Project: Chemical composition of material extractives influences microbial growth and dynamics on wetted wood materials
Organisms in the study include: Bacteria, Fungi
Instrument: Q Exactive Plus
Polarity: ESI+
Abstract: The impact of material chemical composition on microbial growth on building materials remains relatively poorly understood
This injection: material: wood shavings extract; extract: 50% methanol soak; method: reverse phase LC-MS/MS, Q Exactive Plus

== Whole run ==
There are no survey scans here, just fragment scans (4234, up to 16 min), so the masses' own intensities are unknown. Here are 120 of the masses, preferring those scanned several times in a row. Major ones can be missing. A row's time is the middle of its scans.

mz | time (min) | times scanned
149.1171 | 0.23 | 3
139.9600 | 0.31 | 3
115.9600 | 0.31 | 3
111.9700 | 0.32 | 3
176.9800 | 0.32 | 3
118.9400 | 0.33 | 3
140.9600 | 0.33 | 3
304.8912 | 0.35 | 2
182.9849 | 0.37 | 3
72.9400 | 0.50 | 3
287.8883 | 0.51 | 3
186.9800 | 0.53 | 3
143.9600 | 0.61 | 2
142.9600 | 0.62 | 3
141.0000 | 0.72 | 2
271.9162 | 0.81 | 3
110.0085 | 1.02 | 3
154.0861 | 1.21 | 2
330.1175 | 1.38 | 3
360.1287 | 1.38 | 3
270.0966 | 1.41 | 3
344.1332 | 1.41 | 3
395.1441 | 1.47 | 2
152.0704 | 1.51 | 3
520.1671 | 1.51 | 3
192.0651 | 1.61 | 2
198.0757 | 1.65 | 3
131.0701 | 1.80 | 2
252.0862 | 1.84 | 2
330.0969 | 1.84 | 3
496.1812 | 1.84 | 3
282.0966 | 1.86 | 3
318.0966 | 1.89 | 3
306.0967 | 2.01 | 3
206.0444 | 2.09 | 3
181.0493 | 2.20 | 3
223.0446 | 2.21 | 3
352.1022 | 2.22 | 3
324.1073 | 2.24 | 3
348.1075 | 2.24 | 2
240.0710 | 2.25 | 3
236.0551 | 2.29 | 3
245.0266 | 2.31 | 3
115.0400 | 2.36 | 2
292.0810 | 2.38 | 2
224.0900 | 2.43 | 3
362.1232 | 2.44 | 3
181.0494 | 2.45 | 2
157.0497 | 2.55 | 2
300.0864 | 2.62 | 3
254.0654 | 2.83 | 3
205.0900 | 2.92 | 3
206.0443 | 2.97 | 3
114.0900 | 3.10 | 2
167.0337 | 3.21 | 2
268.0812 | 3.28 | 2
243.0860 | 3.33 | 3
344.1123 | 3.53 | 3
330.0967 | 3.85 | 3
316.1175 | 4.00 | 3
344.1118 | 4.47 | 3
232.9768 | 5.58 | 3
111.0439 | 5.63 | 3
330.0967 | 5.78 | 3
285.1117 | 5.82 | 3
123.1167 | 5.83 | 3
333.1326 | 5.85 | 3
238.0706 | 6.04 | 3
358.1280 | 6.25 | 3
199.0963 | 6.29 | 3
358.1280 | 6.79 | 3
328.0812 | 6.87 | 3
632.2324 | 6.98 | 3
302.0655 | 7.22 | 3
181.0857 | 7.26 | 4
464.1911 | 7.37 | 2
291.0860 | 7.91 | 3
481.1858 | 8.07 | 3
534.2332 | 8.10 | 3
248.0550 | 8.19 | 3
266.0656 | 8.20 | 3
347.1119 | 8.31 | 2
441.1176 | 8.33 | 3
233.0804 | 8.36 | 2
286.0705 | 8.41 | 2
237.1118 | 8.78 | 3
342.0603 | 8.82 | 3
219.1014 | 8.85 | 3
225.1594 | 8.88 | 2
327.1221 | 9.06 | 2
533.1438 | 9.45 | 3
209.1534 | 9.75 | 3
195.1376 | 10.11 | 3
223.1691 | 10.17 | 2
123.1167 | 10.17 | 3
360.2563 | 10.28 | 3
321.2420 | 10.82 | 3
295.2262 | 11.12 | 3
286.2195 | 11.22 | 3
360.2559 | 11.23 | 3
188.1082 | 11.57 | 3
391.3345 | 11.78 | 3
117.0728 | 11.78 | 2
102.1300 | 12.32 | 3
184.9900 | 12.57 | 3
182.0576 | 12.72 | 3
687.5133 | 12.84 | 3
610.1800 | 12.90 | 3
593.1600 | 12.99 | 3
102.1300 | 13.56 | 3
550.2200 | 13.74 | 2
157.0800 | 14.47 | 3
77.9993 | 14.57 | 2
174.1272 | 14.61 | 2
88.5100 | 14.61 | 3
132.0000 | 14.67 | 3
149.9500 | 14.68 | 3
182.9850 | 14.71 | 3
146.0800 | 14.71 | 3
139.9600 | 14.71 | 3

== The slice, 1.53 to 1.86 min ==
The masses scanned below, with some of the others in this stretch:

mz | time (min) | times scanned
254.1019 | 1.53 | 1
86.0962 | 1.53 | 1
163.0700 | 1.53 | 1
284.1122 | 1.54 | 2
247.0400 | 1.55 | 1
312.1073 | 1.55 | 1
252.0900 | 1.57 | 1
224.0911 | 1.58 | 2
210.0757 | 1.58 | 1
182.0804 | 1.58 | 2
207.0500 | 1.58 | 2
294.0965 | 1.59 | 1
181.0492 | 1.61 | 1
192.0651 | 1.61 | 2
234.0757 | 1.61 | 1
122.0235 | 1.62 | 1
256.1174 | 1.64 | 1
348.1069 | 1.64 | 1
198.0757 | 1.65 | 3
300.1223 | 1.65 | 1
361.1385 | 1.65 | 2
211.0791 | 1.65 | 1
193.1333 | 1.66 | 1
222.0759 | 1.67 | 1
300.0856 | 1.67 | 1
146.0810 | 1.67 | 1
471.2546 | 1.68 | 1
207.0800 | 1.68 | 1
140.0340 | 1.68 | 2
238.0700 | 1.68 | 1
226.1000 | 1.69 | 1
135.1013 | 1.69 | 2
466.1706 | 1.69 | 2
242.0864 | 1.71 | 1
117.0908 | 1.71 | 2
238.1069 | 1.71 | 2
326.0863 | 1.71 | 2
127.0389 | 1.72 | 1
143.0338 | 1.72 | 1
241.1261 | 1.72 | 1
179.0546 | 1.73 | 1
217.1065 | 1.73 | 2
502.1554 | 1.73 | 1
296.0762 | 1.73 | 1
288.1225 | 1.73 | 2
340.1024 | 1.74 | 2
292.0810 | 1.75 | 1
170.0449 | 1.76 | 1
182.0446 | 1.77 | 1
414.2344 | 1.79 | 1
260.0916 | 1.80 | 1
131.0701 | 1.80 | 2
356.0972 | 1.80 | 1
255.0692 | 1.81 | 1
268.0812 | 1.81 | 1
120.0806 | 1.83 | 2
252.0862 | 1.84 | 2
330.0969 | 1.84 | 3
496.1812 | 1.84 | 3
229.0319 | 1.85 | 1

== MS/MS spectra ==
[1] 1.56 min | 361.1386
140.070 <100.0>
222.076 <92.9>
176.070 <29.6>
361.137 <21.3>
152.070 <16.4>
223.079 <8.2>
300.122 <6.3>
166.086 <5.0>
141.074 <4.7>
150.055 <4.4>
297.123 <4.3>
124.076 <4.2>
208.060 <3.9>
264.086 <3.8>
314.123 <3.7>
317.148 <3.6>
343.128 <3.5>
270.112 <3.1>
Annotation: C18H21N2O6+; most likely C18H20N2O6 as [M+H]+. No structure assigned.
Annotated peaks:
361.137: C18H21N2O6+ (precursor)
300.122: C17H18NO4+
297.123: C17H17N2O3+
222.076: C11H12NO4+
176.070: C10H10NO2+
166.086: C9H12NO2+
152.070: C8H10NO2+
150.055: C8H8NO2+
140.070: C7H10NO2+
124.076: C7H10NO+

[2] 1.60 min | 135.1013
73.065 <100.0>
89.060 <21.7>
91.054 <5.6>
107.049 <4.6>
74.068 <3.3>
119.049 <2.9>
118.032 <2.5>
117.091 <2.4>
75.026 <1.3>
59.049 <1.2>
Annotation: Likely 2-(2-Ethoxyethoxy)ethanol, CCOCCOCCO (C6H14O3, [M+H]+).
Chance of each structure for C6H14O3 [M+H]+:
2-(2-Ethoxyethoxy)ethanol, CCOCCOCCO (80%)
something else (20%)
Annotated peaks:
89.060: C4H9O2+
73.065: C4H9O+ (piece *CCOCC)

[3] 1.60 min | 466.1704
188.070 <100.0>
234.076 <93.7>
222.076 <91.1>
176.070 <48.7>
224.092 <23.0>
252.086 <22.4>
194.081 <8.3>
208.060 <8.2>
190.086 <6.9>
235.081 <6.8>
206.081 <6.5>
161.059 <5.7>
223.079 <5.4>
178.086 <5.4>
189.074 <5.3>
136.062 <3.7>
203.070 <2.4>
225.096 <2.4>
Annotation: Tentative formulas, best first: C22H28NO10+ 0.77. The first would be C22H24O10 as [M+NH4]+. If C22H28NO10+: peaks explained: 252.086 C12H14NO5+, 234.076 C12H12NO4+, 224.092 C11H14NO4+, 222.076 C11H12NO4+, 208.060 C10H10NO4+, 206.081 C11H12NO3+, 194.081 C10H12NO3+, 190.086 C11H12NO2+, 188.070 C11H10NO2+, 178.086 C10H12NO2+, 176.070 C10H10NO2+, 161.059 C10H9O2+.

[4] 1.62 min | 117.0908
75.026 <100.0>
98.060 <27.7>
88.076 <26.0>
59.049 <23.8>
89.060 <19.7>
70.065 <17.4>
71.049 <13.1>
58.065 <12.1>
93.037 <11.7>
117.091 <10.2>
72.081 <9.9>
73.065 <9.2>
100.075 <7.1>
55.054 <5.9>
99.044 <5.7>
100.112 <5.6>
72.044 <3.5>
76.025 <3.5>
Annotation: Neutral losses: C2H4 to 89.060, C2H6O to 71.049. Fragments with one fitting formula: 89.060 C4H9O2+, 88.076 C4H10NO+, 72.081 C4H10N+, 71.049 C4H7O+, 70.065 C4H8N+, 59.049 C3H7O+, 58.065 C3H8N+, 55.054 C4H7+.

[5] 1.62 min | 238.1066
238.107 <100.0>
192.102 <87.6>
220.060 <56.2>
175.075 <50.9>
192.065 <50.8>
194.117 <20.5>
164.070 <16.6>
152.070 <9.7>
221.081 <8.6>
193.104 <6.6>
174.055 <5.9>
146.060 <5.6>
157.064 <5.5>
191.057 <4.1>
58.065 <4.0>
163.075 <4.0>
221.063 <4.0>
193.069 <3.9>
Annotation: C12H16NO4+; most likely C12H15NO4 as [M+H]+. No structure assigned.
Annotated peaks:
238.107: C12H16NO4+ (precursor)
221.081: C12H13O4+
194.117: C11H16NO2+
192.102: C11H14NO2+
192.065: C10H10NO3+
175.075: C11H11O2+
174.055: C10H8NO2+
164.070: C9H10NO2+
163.075: C10H11O2+
157.064: C11H9O+
152.070: C8H10NO2+
146.060: C9H8NO+
58.065: C3H8N+

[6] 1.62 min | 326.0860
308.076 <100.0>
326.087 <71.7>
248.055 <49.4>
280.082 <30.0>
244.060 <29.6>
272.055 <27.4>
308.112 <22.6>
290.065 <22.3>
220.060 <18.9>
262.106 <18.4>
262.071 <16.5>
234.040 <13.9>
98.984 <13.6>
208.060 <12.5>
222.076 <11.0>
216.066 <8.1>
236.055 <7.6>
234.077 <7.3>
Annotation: [M+H]+ of C14H15NO8; a weak lead is Pancratistatin, O=C1NC2C(O)C(O)C(O)C(O)C2c2cc3c(c(O)c21)OCO3 or something close to it.
Chance of each structure for C14H15NO8 [M+H]+:
Pancratistatin, O=C1NC2C(O)C(O)C(O)C(O)C2c2cc3c(c(O)c21)OCO3 (25%)
something else (75%)
Annotated peaks:
326.087: C14H16NO8+ (precursor)
308.076: C14H14NO7+
290.065: C14H12NO6+
280.082: C13H14NO6+
272.055: C14H10NO5+
262.071: C13H12NO5+
248.055: C12H10NO5+
244.060: C13H10NO4+
236.055: C11H10NO5+
234.077: C12H12NO4+
234.040: C11H8NO5+
222.076: C11H12NO4+
220.060: C11H10NO4+
216.066: C12H10NO3+
208.060: C10H10NO4+

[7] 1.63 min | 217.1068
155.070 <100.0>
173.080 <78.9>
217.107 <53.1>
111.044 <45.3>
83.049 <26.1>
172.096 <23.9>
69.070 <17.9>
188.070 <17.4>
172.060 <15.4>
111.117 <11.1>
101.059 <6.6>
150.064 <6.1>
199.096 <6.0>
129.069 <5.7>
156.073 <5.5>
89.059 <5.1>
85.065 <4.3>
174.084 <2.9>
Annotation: [M+H]+ of C10H16O5; best candidate, uncertain: Lactone G (AA-DEG), O=C1CCCCC(=O)OCCOCCO1.
Chance of each structure:
Lactone G (AA-DEG), O=C1CCCCC(=O)OCCOCCO1 as [M+H]+ (65%)
bis(2-hydroxyethyl) hexanedioate, O=C(CCCCC(=O)OCCO)OCCO as [M+H-H2O]+ (7%)
6-[2-(2-hydroxyethoxy)ethoxy]-6-oxohexanoic acid, O=C(O)CCCCC(=O)OCCOCCO as [M+H-H2O]+ (6%)
something else (22%)
Annotated peaks:
217.107: C10H17O5+ (precursor)
199.096: C10H15O4+
173.080: C8H13O4+
155.070: C8H11O3+
111.117: C8H15+
111.044: C6H7O2+
101.059: C5H9O2+
89.059: C4H9O2+
85.065: C5H9O+
83.049: C5H7O+
69.070: C5H9+

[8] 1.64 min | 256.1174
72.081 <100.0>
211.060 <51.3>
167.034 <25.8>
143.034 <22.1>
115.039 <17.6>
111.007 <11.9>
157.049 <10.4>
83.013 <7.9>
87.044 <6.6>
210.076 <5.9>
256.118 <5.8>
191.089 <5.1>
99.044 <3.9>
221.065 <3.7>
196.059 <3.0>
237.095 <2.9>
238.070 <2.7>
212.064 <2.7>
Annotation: C12H18NO5+; most likely C12H17NO5 as [M+H]+. No structure assigned.
Annotated peaks:
256.118: C12H18NO5+ (precursor)
211.060: C10H11O5+
210.076: C10H12NO4+
167.034: C8H7O4+
157.049: C7H9O4+
143.034: C6H7O4+
115.039: C5H7O3+
111.007: C5H3O3+
87.044: C4H7O2+
83.013: C4H3O2+
72.081: C4H10N+

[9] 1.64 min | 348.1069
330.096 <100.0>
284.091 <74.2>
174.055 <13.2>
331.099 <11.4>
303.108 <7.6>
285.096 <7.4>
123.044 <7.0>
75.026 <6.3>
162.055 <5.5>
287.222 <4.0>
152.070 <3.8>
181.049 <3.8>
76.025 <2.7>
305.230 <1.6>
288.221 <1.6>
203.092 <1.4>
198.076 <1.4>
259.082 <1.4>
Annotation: C17H18NO7+; most likely C17H17NO7 as [M+H]+. No structure assigned. Class: Carboxylic acids and derivatives.
Annotated peaks:
330.096: C17H16NO6+
284.091: C16H14NO4+
174.055: C10H8NO2+
162.055: C9H8NO2+
123.044: C7H7O2+

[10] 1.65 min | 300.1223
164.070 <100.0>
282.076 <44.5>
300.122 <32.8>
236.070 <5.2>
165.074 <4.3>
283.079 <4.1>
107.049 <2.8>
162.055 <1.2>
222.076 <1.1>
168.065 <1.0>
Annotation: Tentative composition C17H18NO4+.
Chance of each structure for C17H17NO4 [M+H]+:
Oc1cc2c(cc1O)CN1CCc3cc(O)c(O)cc3C1C2 (46%)
something else (54%)
Annotated peaks:
300.122: C17H18NO4+ (precursor)
236.070: C15H10NO2+
164.070: C9H10NO2+

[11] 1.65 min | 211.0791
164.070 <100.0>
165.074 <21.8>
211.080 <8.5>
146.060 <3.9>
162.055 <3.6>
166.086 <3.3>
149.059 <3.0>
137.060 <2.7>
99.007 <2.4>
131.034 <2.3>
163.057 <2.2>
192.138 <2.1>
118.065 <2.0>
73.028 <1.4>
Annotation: Tentative composition C10H12NO4+. The selected precursor is its M+1 isotope peak.

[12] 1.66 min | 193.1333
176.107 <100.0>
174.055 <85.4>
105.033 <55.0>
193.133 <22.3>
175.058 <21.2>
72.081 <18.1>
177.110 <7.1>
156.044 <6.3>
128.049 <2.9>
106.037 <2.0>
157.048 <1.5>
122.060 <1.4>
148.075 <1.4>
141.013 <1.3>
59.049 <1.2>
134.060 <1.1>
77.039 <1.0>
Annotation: C11H17N2O+; most likely C11H16N2O as [M+H]+. No structure assigned.
Chance of each structure for C11H16N2O [M+H]+:
Aminobutyl benzamide, NCCCCNC(=O)c1ccccc1 (24%)
something else (76%)
Annotated peaks:
193.133: C11H17N2O+ (precursor)
176.107: C11H14NO+
105.033: C7H5O+
72.081: C4H10N+

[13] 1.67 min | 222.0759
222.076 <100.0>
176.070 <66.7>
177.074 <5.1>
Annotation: Tentative composition C11H12NO4+. May be an in-source fragment.
Annotated peaks:
222.076: C11H12NO4+ (precursor)
176.070: C10H10NO2+

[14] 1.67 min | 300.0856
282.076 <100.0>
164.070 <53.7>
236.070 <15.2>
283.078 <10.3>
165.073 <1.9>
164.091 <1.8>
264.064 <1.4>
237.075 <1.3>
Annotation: C16H14NO5+; most likely C16H13NO5 as [M+H]+. No structure assigned.
Annotated peaks:
282.076: C16H12NO4+
236.070: C15H10NO2+
164.070: C9H10NO2+

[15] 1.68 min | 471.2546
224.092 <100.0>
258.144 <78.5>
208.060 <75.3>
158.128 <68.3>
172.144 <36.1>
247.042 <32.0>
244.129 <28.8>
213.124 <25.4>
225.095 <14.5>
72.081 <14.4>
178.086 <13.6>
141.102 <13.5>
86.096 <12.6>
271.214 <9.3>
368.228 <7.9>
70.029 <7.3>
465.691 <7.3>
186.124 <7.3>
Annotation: Fragments with one fitting formula: 158.128 C7H16N3O+, 141.102 C7H13N2O+, 86.096 C5H12N+, 72.081 C4H10N+, 70.029 C3H4NO+.

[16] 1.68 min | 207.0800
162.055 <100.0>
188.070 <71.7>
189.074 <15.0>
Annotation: Tentative composition C7H15N2O3S+. Much of the strong signal is not assigned to this ion.

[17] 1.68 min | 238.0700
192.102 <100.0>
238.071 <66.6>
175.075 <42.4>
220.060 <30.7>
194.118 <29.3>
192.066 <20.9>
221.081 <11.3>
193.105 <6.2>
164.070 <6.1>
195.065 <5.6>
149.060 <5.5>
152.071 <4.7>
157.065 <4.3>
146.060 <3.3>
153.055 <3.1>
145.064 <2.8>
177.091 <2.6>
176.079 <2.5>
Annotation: Tentative composition C11H12NO5+.

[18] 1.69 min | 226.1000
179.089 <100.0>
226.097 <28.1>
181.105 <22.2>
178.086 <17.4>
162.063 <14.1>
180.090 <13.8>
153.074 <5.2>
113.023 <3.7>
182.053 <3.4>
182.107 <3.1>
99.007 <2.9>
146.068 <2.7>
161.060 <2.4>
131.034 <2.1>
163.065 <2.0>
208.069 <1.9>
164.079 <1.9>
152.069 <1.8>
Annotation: Tentative composition C8H17O7+. The selected precursor is its M+1 isotope peak.

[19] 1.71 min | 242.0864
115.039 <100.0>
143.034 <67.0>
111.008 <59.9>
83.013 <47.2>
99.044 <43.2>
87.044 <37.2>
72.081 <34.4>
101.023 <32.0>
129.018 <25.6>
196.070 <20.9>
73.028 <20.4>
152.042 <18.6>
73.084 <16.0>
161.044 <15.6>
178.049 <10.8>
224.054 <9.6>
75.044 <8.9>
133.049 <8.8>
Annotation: Composition C7H16NO8+; not identified further.
Annotated peaks:
161.044: C6H9O5+
143.034: C6H7O4+
133.049: C5H9O4+
129.018: C5H5O4+
115.039: C5H7O3+
111.008: C5H3O3+
101.023: C4H5O3+
99.044: C5H7O2+
87.044: C4H7O2+
83.013: C4H3O2+
75.044: C3H7O2+
73.028: C3H5O2+

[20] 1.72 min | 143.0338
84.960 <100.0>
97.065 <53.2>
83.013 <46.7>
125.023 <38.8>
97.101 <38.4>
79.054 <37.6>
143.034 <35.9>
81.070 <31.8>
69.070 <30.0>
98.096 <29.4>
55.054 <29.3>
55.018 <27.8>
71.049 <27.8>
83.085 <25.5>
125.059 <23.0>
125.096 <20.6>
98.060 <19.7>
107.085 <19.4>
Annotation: C6H7O4+; most likely C6H6O4 as [M+H]+. No structure assigned. Much of the strong signal is not assigned to this ion.

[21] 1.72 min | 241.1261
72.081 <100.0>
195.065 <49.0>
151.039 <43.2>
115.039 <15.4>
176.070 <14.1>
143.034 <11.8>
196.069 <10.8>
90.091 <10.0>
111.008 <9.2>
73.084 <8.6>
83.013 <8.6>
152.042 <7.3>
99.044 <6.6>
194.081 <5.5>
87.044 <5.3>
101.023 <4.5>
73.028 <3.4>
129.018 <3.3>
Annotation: Fragments with one fitting formula: 90.091 C4H12NO+, 87.044 C4H7O2+, 83.013 C4H3O2+, 72.081 C4H10N+.

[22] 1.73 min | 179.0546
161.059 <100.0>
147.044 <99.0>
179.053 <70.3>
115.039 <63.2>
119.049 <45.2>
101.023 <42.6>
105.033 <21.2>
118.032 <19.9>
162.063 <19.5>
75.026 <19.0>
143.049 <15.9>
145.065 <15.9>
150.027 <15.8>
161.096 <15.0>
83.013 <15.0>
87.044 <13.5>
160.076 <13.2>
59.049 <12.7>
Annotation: Tentative composition C6H11O6+.

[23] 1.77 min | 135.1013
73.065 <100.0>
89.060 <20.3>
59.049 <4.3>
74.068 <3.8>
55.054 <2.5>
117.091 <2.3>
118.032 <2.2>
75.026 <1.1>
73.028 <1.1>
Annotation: Composition C6H15O3+; not identified further.
Annotated peaks:
89.060: C4H9O2+
73.065: C4H9O+
59.049: C3H7O+

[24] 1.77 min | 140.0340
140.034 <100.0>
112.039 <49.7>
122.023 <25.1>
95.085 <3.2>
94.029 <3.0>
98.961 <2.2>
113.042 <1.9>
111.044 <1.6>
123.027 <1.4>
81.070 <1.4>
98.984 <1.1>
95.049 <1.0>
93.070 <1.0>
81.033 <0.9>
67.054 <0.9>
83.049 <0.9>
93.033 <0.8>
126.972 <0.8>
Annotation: C6H6NO3+; most likely C6H5NO3 as [M+H]+. No structure assigned.
Chance of each structure for C6H5NO3 [M+H]+:
5-Hydroxypicolinic acid, O=C(O)c1ccc(O)cn1 (16%)
2-oxo-3H-pyridine-6-carboxylic acid, O=C1CC=CC(C(=O)O)=N1 (3%)
something else (81%)
Annotated peaks:
140.034: C6H6NO3+ (precursor)
122.023: C6H4NO2+
112.039: C5H6NO2+
94.029: C5H4NO+

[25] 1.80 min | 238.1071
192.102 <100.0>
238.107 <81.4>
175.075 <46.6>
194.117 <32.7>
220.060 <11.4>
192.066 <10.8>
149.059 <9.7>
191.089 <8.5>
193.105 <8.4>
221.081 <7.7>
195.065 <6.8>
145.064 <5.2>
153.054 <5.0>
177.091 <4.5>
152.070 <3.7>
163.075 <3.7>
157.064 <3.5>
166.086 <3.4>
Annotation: Composition C12H16NO4+; not identified further.
Annotated peaks:
238.107: C12H16NO4+ (precursor)
221.081: C12H13O4+
195.065: C10H11O4+
194.117: C11H16NO2+
192.102: C11H14NO2+
192.066: C10H10NO3+
177.091: C11H13O2+
175.075: C11H11O2+
153.054: C8H9O3+
149.059: C9H9O2+
145.064: C10H9O+

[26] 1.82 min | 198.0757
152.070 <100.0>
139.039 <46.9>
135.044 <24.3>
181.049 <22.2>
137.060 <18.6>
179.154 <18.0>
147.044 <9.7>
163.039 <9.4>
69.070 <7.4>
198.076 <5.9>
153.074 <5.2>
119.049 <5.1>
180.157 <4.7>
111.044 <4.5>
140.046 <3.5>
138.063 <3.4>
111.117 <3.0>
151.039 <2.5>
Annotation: C9H12NO4+; most likely C9H11NO4 as [M+H]+. No structure assigned.
Chance of each structure for C9H11NO4 [M+H]+:
dopa, NC(Cc1ccc(O)c(O)c1)C(=O)O (43%)
something else (57%)
Annotated peaks:
198.076: C9H12NO4+ (precursor)
181.049: C9H9O4+
163.039: C9H7O3+
152.070: C8H10NO2+
139.039: C7H7O3+
137.060: C8H9O2+
135.044: C8H7O2+
119.049: C8H7O+
111.044: C6H7O2+
69.070: C5H9+

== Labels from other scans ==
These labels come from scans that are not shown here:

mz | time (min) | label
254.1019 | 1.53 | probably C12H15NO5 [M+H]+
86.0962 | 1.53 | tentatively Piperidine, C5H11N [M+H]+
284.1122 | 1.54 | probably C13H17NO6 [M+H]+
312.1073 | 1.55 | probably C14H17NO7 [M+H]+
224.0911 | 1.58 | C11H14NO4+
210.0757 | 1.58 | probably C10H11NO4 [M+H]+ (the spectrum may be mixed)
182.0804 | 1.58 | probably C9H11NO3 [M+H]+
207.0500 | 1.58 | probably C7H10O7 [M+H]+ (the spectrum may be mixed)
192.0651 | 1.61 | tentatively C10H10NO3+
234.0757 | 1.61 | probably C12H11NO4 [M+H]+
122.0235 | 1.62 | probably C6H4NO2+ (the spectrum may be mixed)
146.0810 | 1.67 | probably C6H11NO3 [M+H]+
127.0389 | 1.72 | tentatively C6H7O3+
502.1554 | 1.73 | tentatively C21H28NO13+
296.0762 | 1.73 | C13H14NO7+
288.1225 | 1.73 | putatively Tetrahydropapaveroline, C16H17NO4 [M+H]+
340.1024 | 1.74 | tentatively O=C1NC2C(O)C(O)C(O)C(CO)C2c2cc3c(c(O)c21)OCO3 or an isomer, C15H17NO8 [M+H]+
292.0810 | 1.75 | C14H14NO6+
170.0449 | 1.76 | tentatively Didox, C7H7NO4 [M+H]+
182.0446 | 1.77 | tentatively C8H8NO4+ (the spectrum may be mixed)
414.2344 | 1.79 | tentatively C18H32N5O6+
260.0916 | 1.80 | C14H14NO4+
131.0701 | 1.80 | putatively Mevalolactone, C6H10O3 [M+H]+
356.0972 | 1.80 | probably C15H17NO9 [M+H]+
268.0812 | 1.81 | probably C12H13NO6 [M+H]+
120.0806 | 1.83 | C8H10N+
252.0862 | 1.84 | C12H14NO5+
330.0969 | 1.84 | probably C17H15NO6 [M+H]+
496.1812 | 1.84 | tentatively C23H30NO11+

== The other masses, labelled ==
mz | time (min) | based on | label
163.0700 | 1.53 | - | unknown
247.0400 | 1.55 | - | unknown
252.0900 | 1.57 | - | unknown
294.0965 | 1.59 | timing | probably [M+H-H2O]+ of the molecule that gives 312.1073 (C14H17NO7)
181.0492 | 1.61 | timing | probably [M+H-NH3]+ of the molecule that gives 198.0757 (C9H11NO4)
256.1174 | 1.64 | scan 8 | probably C12H17NO5 [M+H]+
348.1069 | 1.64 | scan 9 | probably C17H17NO7 [M+H]+
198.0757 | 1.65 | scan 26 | probably C9H11NO4 [M+H]+
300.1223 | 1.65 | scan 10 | tentatively C17H18NO4+
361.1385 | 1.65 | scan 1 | probably C18H20N2O6 [M+H]+
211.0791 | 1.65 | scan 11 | perhaps an isotope peak of C10H12NO4+
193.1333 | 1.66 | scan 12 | probably C11H16N2O [M+H]+
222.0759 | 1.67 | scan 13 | tentatively C11H12NO4+
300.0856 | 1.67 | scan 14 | probably C16H13NO5 [M+H]+
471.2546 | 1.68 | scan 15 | unknown
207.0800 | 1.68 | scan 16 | tentatively C7H15N2O3S+ (the spectrum may be mixed)
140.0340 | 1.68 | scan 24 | probably C6H5NO3 [M+H]+
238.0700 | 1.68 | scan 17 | tentatively C11H12NO5+
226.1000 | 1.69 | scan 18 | perhaps an isotope peak of C8H17O7+
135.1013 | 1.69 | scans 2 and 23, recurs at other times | likely 2-(2-Ethoxyethoxy)ethanol, C6H14O3 [M+H]+, usually a lab contaminant (perhaps background, or a peak's tail)
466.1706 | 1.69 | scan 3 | unknown
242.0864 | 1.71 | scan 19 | C7H16NO8+
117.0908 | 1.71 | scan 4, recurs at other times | unknown (perhaps background, or a peak's tail)
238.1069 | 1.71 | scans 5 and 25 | probably C12H15NO4 [M+H]+
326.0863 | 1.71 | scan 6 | tentatively Pancratistatin or an isomer, C14H15NO8 [M+H]+
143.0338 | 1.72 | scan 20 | probably C6H6O4 [M+H]+ (the spectrum may be mixed)
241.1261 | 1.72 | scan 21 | unknown
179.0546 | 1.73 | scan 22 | tentatively C6H11O6+
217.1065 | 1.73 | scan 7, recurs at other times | tentatively Lactone G (AA-DEG), C10H16O5 [M+H]+, usually a lab contaminant (perhaps background, or a peak's tail)
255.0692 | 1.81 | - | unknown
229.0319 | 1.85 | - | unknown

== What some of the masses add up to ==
- At 1.55 min, 2 masses probably come from one molecule, C14H17NO7: 312.1073 [M+H]+ and 294.0965 [M+H-H2O]+.
- At 1.65 min, 2 masses probably come from one molecule, C9H11NO4: 198.0757 [M+H]+ and 181.0492 [M+H-NH3]+.